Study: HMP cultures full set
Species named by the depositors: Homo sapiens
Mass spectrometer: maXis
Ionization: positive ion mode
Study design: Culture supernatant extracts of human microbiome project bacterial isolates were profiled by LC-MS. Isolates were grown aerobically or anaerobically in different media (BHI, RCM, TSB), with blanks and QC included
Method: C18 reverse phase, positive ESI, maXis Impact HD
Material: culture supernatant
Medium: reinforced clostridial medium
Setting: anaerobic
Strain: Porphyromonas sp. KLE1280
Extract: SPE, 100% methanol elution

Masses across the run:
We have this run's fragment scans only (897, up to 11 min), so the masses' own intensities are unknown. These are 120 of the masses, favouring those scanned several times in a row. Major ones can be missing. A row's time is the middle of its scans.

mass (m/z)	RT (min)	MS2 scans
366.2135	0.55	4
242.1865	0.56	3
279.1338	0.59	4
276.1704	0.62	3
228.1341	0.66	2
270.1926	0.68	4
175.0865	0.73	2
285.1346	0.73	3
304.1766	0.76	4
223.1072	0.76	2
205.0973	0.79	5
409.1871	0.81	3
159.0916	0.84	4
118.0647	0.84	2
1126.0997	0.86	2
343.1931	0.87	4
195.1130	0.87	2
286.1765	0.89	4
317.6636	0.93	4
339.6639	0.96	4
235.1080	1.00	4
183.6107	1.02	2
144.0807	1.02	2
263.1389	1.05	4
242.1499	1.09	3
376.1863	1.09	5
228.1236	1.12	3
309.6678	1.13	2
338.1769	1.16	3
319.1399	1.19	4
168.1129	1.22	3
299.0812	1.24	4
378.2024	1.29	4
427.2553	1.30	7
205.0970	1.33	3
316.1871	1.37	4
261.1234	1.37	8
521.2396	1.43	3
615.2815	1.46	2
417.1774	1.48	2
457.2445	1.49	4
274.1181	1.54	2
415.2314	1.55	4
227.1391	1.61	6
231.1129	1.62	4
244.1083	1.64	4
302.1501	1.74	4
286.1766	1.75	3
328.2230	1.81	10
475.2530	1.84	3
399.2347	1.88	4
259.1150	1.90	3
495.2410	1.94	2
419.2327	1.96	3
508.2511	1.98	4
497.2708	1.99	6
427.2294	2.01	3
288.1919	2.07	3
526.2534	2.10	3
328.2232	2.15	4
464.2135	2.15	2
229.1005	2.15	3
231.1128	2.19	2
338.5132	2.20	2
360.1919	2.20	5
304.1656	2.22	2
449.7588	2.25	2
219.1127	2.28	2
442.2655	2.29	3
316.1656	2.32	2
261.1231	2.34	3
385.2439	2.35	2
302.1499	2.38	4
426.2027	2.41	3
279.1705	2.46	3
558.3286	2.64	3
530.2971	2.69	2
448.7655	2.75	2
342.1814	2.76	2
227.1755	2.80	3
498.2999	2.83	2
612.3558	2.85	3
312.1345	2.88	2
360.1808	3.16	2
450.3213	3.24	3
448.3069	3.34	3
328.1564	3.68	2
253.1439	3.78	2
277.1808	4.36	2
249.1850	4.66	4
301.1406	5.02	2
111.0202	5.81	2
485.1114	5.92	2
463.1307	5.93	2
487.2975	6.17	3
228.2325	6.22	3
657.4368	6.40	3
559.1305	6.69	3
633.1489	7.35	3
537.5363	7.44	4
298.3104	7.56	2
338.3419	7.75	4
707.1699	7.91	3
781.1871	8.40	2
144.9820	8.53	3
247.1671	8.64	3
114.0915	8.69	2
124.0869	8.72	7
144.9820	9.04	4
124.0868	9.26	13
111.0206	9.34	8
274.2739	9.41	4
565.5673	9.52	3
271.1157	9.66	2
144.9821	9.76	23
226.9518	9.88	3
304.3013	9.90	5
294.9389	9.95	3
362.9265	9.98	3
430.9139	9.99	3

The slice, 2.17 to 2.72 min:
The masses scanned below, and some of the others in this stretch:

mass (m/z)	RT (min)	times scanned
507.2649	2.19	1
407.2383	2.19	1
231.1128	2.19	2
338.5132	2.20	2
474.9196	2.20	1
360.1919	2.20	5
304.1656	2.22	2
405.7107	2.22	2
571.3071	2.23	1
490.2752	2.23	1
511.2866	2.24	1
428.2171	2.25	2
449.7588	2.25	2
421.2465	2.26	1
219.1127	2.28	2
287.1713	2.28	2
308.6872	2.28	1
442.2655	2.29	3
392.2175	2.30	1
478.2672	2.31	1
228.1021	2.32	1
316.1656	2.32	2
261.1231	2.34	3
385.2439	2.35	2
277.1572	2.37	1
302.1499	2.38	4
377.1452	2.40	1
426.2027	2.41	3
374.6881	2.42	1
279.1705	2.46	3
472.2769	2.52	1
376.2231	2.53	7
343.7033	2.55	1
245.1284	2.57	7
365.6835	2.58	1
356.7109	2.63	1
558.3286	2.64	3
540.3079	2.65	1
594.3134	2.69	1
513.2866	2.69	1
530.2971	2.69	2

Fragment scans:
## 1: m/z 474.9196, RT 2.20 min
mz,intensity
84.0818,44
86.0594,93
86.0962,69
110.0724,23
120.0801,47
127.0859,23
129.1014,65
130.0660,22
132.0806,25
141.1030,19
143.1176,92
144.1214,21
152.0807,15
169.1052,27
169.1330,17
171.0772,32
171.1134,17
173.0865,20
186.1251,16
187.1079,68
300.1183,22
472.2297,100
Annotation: Fragments with one fitting formula: 141.1030 C7H13N2O+, 132.0806 C9H10N+, 120.0801 C8H10N+, 86.0962 C5H12N+, 86.0594 C4H8NO+, 84.0818 C5H10N+. No formula scored well. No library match.

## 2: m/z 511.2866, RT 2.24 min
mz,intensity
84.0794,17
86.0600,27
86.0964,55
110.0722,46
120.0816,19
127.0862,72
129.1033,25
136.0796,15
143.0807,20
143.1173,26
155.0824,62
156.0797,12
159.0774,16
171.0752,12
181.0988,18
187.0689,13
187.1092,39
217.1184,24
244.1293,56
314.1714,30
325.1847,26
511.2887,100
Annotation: Best ion formula, uncertain: C23H39N6O7+. This spectrum alone may not be enough to confirm it. (p = 0.73).
Peak formulas, by exact mass:
84.0794 C5H10N+
86.0600 C4H8NO+
86.0964 C5H12N+
120.0816 C8H10N+
127.0862 C6H11N2O+
143.0807 C6H11N2O2+
143.1173 C7H15N2O+
156.0797 C11H10N+
159.0774 C9H9N3+•
171.0752 C7H11N2O3+
187.0689 C5H9N5O3+•
187.1092 C11H13N3+•
244.1293 C10H18N3O4+
314.1714 C14H24N3O5+ (loss of C9H15N3O2)
325.1847 C15H25N4O4+ (loss of C8H14N2O3)
511.2887 precursor

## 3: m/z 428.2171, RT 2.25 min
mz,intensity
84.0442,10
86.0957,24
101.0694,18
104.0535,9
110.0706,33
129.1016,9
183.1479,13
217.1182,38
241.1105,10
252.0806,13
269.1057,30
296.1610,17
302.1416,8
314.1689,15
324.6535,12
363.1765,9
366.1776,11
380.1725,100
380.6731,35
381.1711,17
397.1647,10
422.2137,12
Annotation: Fragments with one fitting formula: 101.0694 C4H9N2O+, 86.0957 C5H12N+, 84.0442 C4H6NO+. No formula scored well. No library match.

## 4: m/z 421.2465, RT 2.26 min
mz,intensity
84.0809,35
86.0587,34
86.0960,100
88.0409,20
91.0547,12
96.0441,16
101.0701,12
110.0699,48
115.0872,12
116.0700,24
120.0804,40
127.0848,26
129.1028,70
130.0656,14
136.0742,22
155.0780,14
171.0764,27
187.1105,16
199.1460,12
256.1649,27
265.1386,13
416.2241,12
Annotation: Fragments with one fitting formula: 130.0656 C9H8N+, 129.1028 C6H13N2O+, 120.0804 C8H10N+, 116.0700 C5H10NO2+, 115.0872 C5H11N2O+, 101.0701 C4H9N2O+, 91.0547 C7H7+, 86.0960 C5H12N+, 86.0587 C4H8NO+, 84.0809 C5H10N+. No formula scored well. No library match.

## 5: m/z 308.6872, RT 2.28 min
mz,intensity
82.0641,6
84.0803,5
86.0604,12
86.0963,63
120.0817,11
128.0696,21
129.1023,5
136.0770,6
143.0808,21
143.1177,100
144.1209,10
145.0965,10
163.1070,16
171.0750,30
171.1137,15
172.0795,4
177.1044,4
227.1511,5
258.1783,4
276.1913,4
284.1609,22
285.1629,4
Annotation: Fragments with one fitting formula: 86.0963 C5H12N+, 86.0604 C4H8NO+, 84.0803 C5H10N+. No formula scored well. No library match.

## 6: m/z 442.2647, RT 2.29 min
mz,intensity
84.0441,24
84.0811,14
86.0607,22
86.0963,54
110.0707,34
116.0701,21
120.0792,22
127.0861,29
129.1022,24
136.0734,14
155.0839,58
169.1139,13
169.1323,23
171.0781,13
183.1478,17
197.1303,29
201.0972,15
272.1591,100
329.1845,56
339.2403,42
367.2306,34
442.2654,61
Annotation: Best ion formula, uncertain: C20H36N5O6+. A better scan would help confirm this. (p = 0.62).
Peak formulas, by exact mass:
84.0441 C4H6NO+
84.0811 C5H10N+
86.0607 C4H8NO+
86.0963 C5H12N+
110.0707 C5H8N3+
116.0701 C5H10NO2+
120.0792 C8H10N+
127.0861 C6H11N2O+
129.1022 C6H13N2O+
155.0839 C12H11+
169.1323 C9H17N2O+
171.0781 C10H9N3+•
183.1478 C10H19N2O+
201.0972 C7H13N4O3+
272.1591 C12H22N3O4+ (loss of C8H14N2O2)
329.1845 C19H25N2O3+
367.2306 C18H31N4O4+ (loss of C2H5NO2)
442.2654 precursor

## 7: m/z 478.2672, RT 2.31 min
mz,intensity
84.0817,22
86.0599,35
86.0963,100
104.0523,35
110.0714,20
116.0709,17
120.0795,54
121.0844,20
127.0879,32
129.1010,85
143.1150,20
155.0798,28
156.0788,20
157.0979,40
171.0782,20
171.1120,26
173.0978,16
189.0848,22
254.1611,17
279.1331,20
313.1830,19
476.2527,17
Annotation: Fragments with one fitting formula: 116.0709 C5H10NO2+, 86.0963 C5H12N+, 86.0599 C4H8NO+, 84.0817 C5H10N+. No formula scored well. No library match.

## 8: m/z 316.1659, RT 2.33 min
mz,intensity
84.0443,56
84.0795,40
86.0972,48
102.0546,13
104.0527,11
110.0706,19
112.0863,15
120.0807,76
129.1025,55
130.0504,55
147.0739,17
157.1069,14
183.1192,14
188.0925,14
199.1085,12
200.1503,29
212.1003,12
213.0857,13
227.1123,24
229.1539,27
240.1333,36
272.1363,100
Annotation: Fragments with one fitting formula: 129.1025 C6H13N2O+, 120.0807 C8H10N+, 102.0546 C4H8NO2+, 86.0972 C5H12N+, 84.0795 C5H10N+, 84.0443 C4H6NO+. No formula scored well. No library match.

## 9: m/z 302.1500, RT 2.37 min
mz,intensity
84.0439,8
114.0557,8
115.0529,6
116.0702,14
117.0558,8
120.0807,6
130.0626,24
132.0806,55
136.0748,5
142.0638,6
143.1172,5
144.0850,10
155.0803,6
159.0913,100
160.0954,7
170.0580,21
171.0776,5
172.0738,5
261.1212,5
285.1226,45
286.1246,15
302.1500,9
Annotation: [M+H]+ of C16H19N3O3; probably trp-pro, NC(Cc1c[nH]c2ccccc12)C(=O)N1CCCC1C(=O)O or a near isomer. (p = 0.79). Class: Carboxylic acids and derivatives.
Peak formulas, by exact mass:
84.0439 C4H6NO+
114.0557 C5H8NO2+ (loss of C11H12N2O)
115.0529 C9H7+ (loss of C7H13N3O3)
116.0702 C5H10NO2+ (loss of C11H10N2O)
120.0807 C8H10N+ (loss of C8H10N2O3)
132.0806 C9H10N+ (loss of C7H10N2O3)
136.0748 C8H10NO+ (loss of C8H10N2O2)
142.0638 C10H8N+ (loss of C6H12N2O3)
143.1172 C7H15N2O+ (loss of C9H5NO2)
155.0803 C7H11N2O2+ (loss of C9H9NO)
159.0913 C10H11N2+ (loss of C6H9NO3)
172.0738 C11H10NO+ (loss of C5H10N2O2)
261.1212 C14H17N2O3+ (loss of C2H3N)
285.1226 C16H17N2O3+ (loss of NH3)
302.1500 precursor

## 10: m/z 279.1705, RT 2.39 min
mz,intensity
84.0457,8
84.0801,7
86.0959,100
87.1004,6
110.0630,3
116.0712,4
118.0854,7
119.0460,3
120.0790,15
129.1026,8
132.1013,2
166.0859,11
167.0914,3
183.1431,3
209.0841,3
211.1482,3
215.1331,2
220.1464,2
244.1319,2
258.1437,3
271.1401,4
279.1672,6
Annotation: [M+H]+ of C15H22N2O3; a weak lead is H-Ile-Phe, CCC(C)C(N)C(=O)NC(Cc1ccccc1)C(=O)O or something close to it. (p = 0.60). Class: Carboxylic acids and derivatives.
Ranked candidates for C15H22N2O3 [M+H]+:
H-Ile-Phe, CCC(C)C(N)C(=O)NC(Cc1ccccc1)C(=O)O: 0.43
H-Leu-Phe-OH, CC(C)CC(N)C(=O)NC(Cc1ccccc1)C(=O)O: 0.09
something else: 0.48
Peak formulas, by exact mass:
84.0801 C5H10N+ (loss of C10H13NO3)
86.0959 C5H12N+ (loss of C10H11NO3)
118.0854 C5H12NO2+ (loss of C10H11NO)
129.1026 C6H13N2O+ (loss of C9H10O2)
166.0859 C9H12NO2+ (loss of C6H11NO)
279.1672 precursor

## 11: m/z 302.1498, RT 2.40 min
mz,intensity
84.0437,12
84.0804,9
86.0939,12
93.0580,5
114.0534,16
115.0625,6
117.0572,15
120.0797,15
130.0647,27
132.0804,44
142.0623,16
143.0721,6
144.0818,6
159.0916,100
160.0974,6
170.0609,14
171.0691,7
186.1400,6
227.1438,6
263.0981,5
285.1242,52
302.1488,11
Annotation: [M+H]+ of C16H19N3O3; probably trp-pro, NC(Cc1c[nH]c2ccccc12)C(=O)N1CCCC1C(=O)O or a near isomer. (p = 0.77).
Peak formulas, by exact mass:
84.0437 C4H6NO+
84.0804 C5H10N+
114.0534 C5H8NO2+ (loss of C11H12N2O)
117.0572 C8H7N+•
120.0797 C8H10N+ (loss of C8H10N2O3)
130.0647 C9H8N+ (loss of C7H12N2O3)
132.0804 C9H10N+ (loss of C7H10N2O3)
159.0916 C10H11N2+ (loss of C6H9NO3)
285.1242 C16H17N2O3+ (loss of NH3)
302.1488 precursor

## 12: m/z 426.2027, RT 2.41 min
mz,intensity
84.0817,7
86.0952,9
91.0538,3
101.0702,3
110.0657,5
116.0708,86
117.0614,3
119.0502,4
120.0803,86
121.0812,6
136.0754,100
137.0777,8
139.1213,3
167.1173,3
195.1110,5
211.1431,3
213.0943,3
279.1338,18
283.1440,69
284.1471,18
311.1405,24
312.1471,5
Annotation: [M+H]+ of C23H27N3O5; probably Phe-Tyr-Pro, NC(Cc1ccccc1)C(=O)NC(Cc1ccc(O)cc1)C(=O)N1CCCC1C(=O)O or a near isomer. (p = 0.73). Class: Carboxylic acids and derivatives.
Peak formulas, by exact mass:
84.0817 C5H10N+
86.0952 C5H12N+
116.0708 C5H10NO2+
120.0803 C8H10N+
136.0754 C8H10NO+
195.1110 C10H15N2O2+
279.1338 C14H19N2O4+ (loss of C9H9NO)
283.1440 C17H19N2O2+ (loss of C6H9NO3)
312.1471 C21H18N3+

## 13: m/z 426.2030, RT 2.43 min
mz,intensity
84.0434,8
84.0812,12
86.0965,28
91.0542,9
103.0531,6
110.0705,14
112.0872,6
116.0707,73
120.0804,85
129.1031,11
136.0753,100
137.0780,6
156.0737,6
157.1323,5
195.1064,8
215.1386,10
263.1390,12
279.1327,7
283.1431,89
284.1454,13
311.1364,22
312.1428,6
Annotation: [M+H]+ of C23H27N3O5; probably Phe-Tyr-Pro, NC(Cc1ccccc1)C(=O)NC(Cc1ccc(O)cc1)C(=O)N1CCCC1C(=O)O or a near isomer. (p = 0.72). Class: Carboxylic acids and derivatives.
Peak formulas, by exact mass:
84.0434 C4H6NO+
84.0812 C5H10N+
86.0965 C5H12N+
91.0542 C7H7+
103.0531 C8H7+
110.0705 C5H8N3+
112.0872 C5H10N3+
116.0707 C5H10NO2+
120.0804 C8H10N+
129.1031 C6H13N2O+
136.0753 C8H10NO+
157.1323 C8H17N2O+
215.1386 C10H19N2O3+
263.1390 C14H19N2O3+ (loss of C9H9NO2)
279.1327 C14H19N2O4+ (loss of C9H9NO)
283.1431 C17H19N2O2+ (loss of C6H9NO3)
311.1364 C18H19N2O3+ (loss of C5H9NO2)

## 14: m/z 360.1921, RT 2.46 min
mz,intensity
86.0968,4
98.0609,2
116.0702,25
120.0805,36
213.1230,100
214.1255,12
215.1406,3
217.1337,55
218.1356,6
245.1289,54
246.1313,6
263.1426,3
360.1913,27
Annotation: [M+H]+ of C19H25N3O4; probably Phe-Pro-Pro, NC(Cc1ccccc1)C(=O)N1CCCC1C(=O)N1CCCC1C(=O)O or a near isomer. (p = 0.73). Class: Polypeptides.
Peak formulas, by exact mass:
116.0702 C5H10NO2+
120.0805 C8H10N+
213.1230 C10H17N2O3+ (loss of C9H9NO)
217.1337 C13H17N2O+ (loss of C6H9NO3)
245.1289 C14H17N2O2+ (loss of C5H9NO2)
360.1913 precursor

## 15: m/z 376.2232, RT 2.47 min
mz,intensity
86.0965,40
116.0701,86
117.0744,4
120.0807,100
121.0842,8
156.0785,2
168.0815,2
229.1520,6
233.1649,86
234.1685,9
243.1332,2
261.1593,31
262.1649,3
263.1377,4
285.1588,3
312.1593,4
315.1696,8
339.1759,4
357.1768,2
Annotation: [M+H]+ of C20H29N3O4; a weak lead is Leu-Phe-Pro, CC(C)CC(N)C(=O)NC(Cc1ccccc1)C(=O)N1CCCC1C(=O)O or something close to it. (p = 0.52).
Ranked candidates for C20H29N3O4 [M+H]+:
Leu-Phe-Pro, CC(C)CC(N)C(=O)NC(Cc1ccccc1)C(=O)N1CCCC1C(=O)O: 0.25
Ile-Phe-Pro, CCC(C)C(N)C(=O)NC(Cc1ccccc1)C(=O)N1CCCC1C(=O)O: 0.09
Phe-Leu-Pro, CC(C)CC(NC(=O)C(N)Cc1ccccc1)C(=O)N1CCCC1C(=O)O: 0.04
Phe-Ile-Pro, CCC(C)C(NC(=O)C(N)Cc1ccccc1)C(=O)N1CCCC1C(=O)O: 0.04
something else: 0.58
Peak formulas, by exact mass:
86.0965 C5H12N+
116.0701 C5H10NO2+
120.0807 C8H10N+
233.1649 C14H21N2O+ (loss of C6H9NO3)
261.1593 C15H21N2O2+ (loss of C5H9NO2)
263.1377 C14H19N2O3+ (loss of C6H11NO)
315.1696 C18H23N2O3+ (loss of C2H7NO)

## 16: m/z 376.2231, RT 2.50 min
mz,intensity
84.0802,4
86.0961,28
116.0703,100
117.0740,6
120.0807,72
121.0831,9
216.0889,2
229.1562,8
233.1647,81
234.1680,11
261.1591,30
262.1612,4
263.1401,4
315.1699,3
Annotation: C20H30N3O4+; most likely C20H29N3O4 as [M+H]+. No structure assigned. (p = 1.00). Class: Carboxylic acids and derivatives.
Ranked candidates for C20H29N3O4 [M+H]+:
Phe-Ile-Pro, CCC(C)C(NC(=O)C(N)Cc1ccccc1)C(=O)N1CCCC1C(=O)O: 0.09
Phe-Leu-Pro, CC(C)CC(NC(=O)C(N)Cc1ccccc1)C(=O)N1CCCC1C(=O)O: 0.06
something else: 0.85
Peak formulas, by exact mass:
84.0802 C5H10N+
86.0961 C5H12N+
116.0703 C5H10NO2+
120.0807 C8H10N+
233.1647 C14H21N2O+ (loss of C6H9NO3)
261.1591 C15H21N2O2+ (loss of C5H9NO2)

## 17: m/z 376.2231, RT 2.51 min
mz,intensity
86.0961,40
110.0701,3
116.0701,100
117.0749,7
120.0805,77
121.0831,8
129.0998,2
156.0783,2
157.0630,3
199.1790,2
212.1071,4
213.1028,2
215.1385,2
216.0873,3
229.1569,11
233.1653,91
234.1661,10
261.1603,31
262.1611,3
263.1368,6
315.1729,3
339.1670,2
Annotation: [M+H]+ of C20H29N3O4; a weak lead is Leu-Phe-Pro, CC(C)CC(N)C(=O)NC(Cc1ccccc1)C(=O)N1CCCC1C(=O)O or something close to it. (p = 0.52).
Ranked candidates for C20H29N3O4 [M+H]+:
Leu-Phe-Pro, CC(C)CC(N)C(=O)NC(Cc1ccccc1)C(=O)N1CCCC1C(=O)O: 0.25
Ile-Phe-Pro, CCC(C)C(N)C(=O)NC(Cc1ccccc1)C(=O)N1CCCC1C(=O)O: 0.09
Phe-Leu-Pro, CC(C)CC(NC(=O)C(N)Cc1ccccc1)C(=O)N1CCCC1C(=O)O: 0.04
Phe-Ile-Pro, CCC(C)C(NC(=O)C(N)Cc1ccccc1)C(=O)N1CCCC1C(=O)O: 0.04
something else: 0.58
Peak formulas, by exact mass:
86.0961 C5H12N+
116.0701 C5H10NO2+
120.0805 C8H10N+
212.1071 C14H14NO+ (loss of C6H16N2O3)
233.1653 C14H21N2O+ (loss of C6H9NO3)
261.1603 C15H21N2O2+ (loss of C5H9NO2)
263.1368 C14H19N2O3+ (loss of C6H11NO)

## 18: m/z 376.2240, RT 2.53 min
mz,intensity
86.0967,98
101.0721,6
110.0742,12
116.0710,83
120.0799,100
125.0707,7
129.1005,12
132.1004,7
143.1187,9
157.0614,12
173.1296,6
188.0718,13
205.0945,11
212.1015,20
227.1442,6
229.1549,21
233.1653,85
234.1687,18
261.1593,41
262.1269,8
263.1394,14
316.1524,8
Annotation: C20H30N3O4+; most likely C20H29N3O4 as [M+H]+. No structure assigned. (p = 0.90). Class: Carboxylic acids and derivatives. A better scan would help confirm this.
Ranked candidates for C20H29N3O4 [M+H]+:
Phe-Ile-Pro, CCC(C)C(NC(=O)C(N)Cc1ccccc1)C(=O)N1CCCC1C(=O)O: 0.08
Phe-Leu-Pro, CC(C)CC(NC(=O)C(N)Cc1ccccc1)C(=O)N1CCCC1C(=O)O: 0.05
something else: 0.87
Peak formulas, by exact mass:
86.0967 C5H12N+
116.0710 C5H10NO2+
120.0799 C8H10N+
125.0707 C6H9N2O+
132.1004 C6H14NO2+
157.0614 C6H9N2O3+
212.1015 C9H14N3O3+ (loss of C11H16O)
229.1549 C11H21N2O3+ (loss of C9H9NO)
233.1653 C14H21N2O+ (loss of C6H9NO3)
261.1593 C15H21N2O2+ (loss of C5H9NO2)
263.1394 C14H19N2O3+ (loss of C6H11NO)
316.1524 C18H22NO4+ (loss of C2H8N2)

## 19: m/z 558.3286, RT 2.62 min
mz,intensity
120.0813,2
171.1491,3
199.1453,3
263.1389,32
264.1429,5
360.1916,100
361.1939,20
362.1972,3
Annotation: [M+H]+ of C29H43N5O6; probably CC(C)C(N)C(=O)NC(C(=O)N1CCCC1C(=O)N1CCCC1C(=O)NC(Cc1ccccc1)C(=O)O)C(C)C or a near isomer. (p = 0.79). Class: Polypeptides.
Peak formulas, by exact mass:
263.1389 C14H19N2O3+
360.1916 C19H26N3O4+ (loss of C10H18N2O2)

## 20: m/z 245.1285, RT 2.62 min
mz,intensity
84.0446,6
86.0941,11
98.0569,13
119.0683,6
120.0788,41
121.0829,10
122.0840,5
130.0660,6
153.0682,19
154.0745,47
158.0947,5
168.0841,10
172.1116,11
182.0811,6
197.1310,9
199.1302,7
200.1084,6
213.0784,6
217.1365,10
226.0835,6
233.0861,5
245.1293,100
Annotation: C14H17N2O2+; most likely C14H16N2O2 as [M+H]+. No structure assigned.

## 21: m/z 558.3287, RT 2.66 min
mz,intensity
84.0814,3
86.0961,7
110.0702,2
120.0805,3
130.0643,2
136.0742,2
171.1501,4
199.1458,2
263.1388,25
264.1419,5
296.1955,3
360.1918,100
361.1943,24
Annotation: [M+H]+ of C29H43N5O6; probably CC(C)C(N)C(=O)NC(C(=O)N1CCCC1C(=O)N1CCCC1C(=O)NC(Cc1ccccc1)C(=O)O)C(C)C or a near isomer. (p = 0.77). Class: Polypeptides.
Peak formulas, by exact mass:
86.0961 C5H12N+
263.1388 C14H19N2O3+
360.1918 C19H26N3O4+ (loss of C10H18N2O2)

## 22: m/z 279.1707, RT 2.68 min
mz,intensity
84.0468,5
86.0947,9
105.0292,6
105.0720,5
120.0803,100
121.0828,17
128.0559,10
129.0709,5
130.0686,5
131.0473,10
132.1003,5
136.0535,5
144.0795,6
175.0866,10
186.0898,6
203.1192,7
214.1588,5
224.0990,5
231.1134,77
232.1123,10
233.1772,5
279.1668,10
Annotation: C15H23N2O3+; most likely C15H22N2O3 as [M+H]+. No structure assigned. (p = 0.84). Class: Carboxylic acids and derivatives.
Peak formulas, by exact mass:
105.0292 C2H5N2O3+ (loss of C13H18)
120.0803 C8H10N+ (loss of C7H13NO3)
132.1003 C6H14NO2+ (loss of C9H9NO)
144.0795 C10H10N+ (loss of C5H13NO3)
175.0866 C10H11N2O+ (loss of C5H12O2)
186.0898 C12H12NO+
231.1134 C13H15N2O2+
279.1668 precursor

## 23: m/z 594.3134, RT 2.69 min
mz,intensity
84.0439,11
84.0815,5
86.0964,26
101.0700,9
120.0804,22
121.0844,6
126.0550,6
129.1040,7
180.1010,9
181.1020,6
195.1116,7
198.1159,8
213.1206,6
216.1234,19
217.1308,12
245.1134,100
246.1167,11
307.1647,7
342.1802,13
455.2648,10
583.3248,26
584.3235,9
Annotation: Fragments with one fitting formula: 120.0804 C8H10N+, 101.0700 C4H9N2O+, 86.0964 C5H12N+, 84.0815 C5H10N+, 84.0439 C4H6NO+. No formula scored well. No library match.

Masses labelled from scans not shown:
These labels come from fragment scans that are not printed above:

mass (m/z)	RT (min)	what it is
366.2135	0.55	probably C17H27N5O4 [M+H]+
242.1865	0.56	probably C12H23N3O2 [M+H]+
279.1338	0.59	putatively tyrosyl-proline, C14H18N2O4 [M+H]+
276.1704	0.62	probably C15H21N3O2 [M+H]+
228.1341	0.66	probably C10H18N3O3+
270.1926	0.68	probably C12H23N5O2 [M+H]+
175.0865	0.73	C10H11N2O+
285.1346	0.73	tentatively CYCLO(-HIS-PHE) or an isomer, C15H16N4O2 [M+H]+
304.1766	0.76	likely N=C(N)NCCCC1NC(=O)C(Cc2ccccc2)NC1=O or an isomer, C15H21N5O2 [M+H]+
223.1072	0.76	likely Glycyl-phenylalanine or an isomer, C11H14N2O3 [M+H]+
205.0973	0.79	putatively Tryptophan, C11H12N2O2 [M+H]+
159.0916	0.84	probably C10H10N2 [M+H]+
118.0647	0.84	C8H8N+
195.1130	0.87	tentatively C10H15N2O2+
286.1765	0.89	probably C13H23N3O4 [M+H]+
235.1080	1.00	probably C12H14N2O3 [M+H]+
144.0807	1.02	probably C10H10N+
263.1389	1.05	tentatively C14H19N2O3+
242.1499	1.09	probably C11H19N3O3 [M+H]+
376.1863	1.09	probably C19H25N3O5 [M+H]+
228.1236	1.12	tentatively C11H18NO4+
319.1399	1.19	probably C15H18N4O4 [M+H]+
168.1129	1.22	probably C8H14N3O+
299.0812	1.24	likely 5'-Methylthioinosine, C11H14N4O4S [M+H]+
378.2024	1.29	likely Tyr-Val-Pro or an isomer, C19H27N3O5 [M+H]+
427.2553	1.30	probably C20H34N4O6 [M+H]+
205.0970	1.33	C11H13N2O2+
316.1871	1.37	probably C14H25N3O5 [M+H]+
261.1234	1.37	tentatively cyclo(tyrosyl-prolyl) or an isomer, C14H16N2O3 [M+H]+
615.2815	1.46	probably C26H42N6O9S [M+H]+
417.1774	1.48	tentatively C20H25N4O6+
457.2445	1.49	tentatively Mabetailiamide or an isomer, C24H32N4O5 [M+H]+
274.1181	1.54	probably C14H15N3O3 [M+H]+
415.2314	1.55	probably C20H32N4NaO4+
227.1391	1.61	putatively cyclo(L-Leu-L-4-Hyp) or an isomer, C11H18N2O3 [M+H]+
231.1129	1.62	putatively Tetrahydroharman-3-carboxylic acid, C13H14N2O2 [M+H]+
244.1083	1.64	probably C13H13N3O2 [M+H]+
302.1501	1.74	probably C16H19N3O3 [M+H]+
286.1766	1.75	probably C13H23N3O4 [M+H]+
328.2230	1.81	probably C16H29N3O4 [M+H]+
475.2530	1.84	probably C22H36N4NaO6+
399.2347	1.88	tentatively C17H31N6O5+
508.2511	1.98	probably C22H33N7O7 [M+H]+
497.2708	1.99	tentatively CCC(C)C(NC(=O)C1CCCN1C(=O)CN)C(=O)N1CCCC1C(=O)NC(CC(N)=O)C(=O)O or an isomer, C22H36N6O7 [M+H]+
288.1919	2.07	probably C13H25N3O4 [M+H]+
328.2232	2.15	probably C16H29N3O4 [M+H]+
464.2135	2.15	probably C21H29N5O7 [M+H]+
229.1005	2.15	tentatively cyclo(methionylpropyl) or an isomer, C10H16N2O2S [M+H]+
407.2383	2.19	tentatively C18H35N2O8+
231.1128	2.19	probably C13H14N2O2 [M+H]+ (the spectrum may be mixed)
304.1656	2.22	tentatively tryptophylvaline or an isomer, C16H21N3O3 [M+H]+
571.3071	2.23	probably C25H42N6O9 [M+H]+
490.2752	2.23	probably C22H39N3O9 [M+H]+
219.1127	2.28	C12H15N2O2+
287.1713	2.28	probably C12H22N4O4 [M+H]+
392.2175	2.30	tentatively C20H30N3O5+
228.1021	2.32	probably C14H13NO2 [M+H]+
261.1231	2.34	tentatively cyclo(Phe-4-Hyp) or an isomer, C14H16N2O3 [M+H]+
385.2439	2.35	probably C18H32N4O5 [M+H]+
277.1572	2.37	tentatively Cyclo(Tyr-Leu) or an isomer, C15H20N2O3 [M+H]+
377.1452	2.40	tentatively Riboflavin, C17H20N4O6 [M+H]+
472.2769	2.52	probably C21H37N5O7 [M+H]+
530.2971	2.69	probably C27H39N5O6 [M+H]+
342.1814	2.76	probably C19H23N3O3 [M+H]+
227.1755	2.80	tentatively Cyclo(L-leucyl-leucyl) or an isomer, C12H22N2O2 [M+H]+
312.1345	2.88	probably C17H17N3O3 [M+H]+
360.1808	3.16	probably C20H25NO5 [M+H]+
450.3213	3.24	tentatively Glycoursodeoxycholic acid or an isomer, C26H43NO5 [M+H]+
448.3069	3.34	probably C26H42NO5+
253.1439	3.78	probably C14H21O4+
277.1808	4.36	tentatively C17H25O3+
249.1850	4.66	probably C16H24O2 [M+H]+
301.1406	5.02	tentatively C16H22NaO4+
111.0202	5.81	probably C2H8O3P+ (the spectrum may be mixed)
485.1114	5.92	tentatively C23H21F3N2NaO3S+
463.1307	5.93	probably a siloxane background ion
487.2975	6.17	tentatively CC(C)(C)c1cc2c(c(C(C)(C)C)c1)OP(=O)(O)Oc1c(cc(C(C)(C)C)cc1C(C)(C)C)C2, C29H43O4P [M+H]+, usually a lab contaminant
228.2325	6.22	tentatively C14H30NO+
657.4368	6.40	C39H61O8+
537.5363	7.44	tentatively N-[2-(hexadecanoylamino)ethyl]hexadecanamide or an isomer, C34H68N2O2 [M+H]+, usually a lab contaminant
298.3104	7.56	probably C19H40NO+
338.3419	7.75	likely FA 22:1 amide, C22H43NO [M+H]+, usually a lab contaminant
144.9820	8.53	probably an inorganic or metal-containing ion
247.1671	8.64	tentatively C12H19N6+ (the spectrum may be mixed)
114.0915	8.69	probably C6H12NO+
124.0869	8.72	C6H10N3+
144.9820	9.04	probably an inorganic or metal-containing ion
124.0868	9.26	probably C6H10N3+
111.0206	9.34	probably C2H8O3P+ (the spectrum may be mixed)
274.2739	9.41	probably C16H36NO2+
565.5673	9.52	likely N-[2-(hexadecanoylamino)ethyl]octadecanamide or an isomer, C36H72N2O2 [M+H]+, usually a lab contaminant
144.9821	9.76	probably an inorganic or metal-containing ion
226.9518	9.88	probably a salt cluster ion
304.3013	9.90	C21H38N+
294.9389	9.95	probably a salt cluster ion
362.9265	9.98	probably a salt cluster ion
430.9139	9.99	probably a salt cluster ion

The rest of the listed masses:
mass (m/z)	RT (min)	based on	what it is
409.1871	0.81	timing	probably [2M+H]+ of the molecule that gives 205.0973 (putatively Tryptophan)
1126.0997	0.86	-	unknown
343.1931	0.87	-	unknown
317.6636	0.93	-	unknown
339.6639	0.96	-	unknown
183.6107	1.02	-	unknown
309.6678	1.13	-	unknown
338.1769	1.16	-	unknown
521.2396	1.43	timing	probably [2M+H]+ of the molecule that gives 261.1234 (tentatively cyclo(tyrosyl-prolyl) or an isomer)
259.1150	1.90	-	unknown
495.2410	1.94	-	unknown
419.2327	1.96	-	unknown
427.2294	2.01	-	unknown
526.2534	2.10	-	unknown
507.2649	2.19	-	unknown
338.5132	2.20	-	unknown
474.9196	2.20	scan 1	unknown
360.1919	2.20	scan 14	likely Phe-Pro-Pro or an isomer, C19H25N3O4 [M+H]+
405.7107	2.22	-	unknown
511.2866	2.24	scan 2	tentatively C23H39N6O7+
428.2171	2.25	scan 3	unknown
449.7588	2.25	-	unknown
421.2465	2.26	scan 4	unknown
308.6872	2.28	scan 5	unknown
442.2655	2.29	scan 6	tentatively C20H36N5O6+
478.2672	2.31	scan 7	unknown
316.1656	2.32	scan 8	unknown
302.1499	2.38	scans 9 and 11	likely trp-pro or an isomer, C16H19N3O3 [M+H]+
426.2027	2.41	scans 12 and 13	likely Phe-Tyr-Pro or an isomer, C23H27N3O5 [M+H]+
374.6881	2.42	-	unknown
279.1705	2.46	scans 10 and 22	tentatively H-Ile-Phe or an isomer, C15H22N2O3 [M+H]+
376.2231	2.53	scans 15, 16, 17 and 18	tentatively Leu-Phe-Pro or an isomer, C20H29N3O4 [M+H]+
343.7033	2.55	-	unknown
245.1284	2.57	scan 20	probably C14H16N2O2 [M+H]+
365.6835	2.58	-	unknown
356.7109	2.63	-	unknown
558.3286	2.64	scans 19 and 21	likely CC(C)C(N)C(=O)NC(C(=O)N1CCCC1C(=O)N1CCCC1C(=O)NC(Cc1ccccc1)C(=O)O)C(C)C or an isomer, C29H43N5O6 [M+H]+
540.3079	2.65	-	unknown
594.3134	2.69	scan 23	unknown
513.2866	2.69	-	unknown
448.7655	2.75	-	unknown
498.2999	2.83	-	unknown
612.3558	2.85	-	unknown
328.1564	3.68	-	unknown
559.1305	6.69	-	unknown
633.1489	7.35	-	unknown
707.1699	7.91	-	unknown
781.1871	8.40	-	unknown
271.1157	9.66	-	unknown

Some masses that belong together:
- At 0.79 min, 2 masses probably come from one molecule, putatively Tryptophan (C11H12N2O2): 205.0973 [M+H]+ and 409.1871 [2M+H]+.
- At 1.37 min, 2 masses probably come from one molecule, tentatively cyclo(tyrosyl-prolyl) or an isomer (C14H16N2O3): 261.1234 [M+H]+ and 521.2396 [2M+H]+.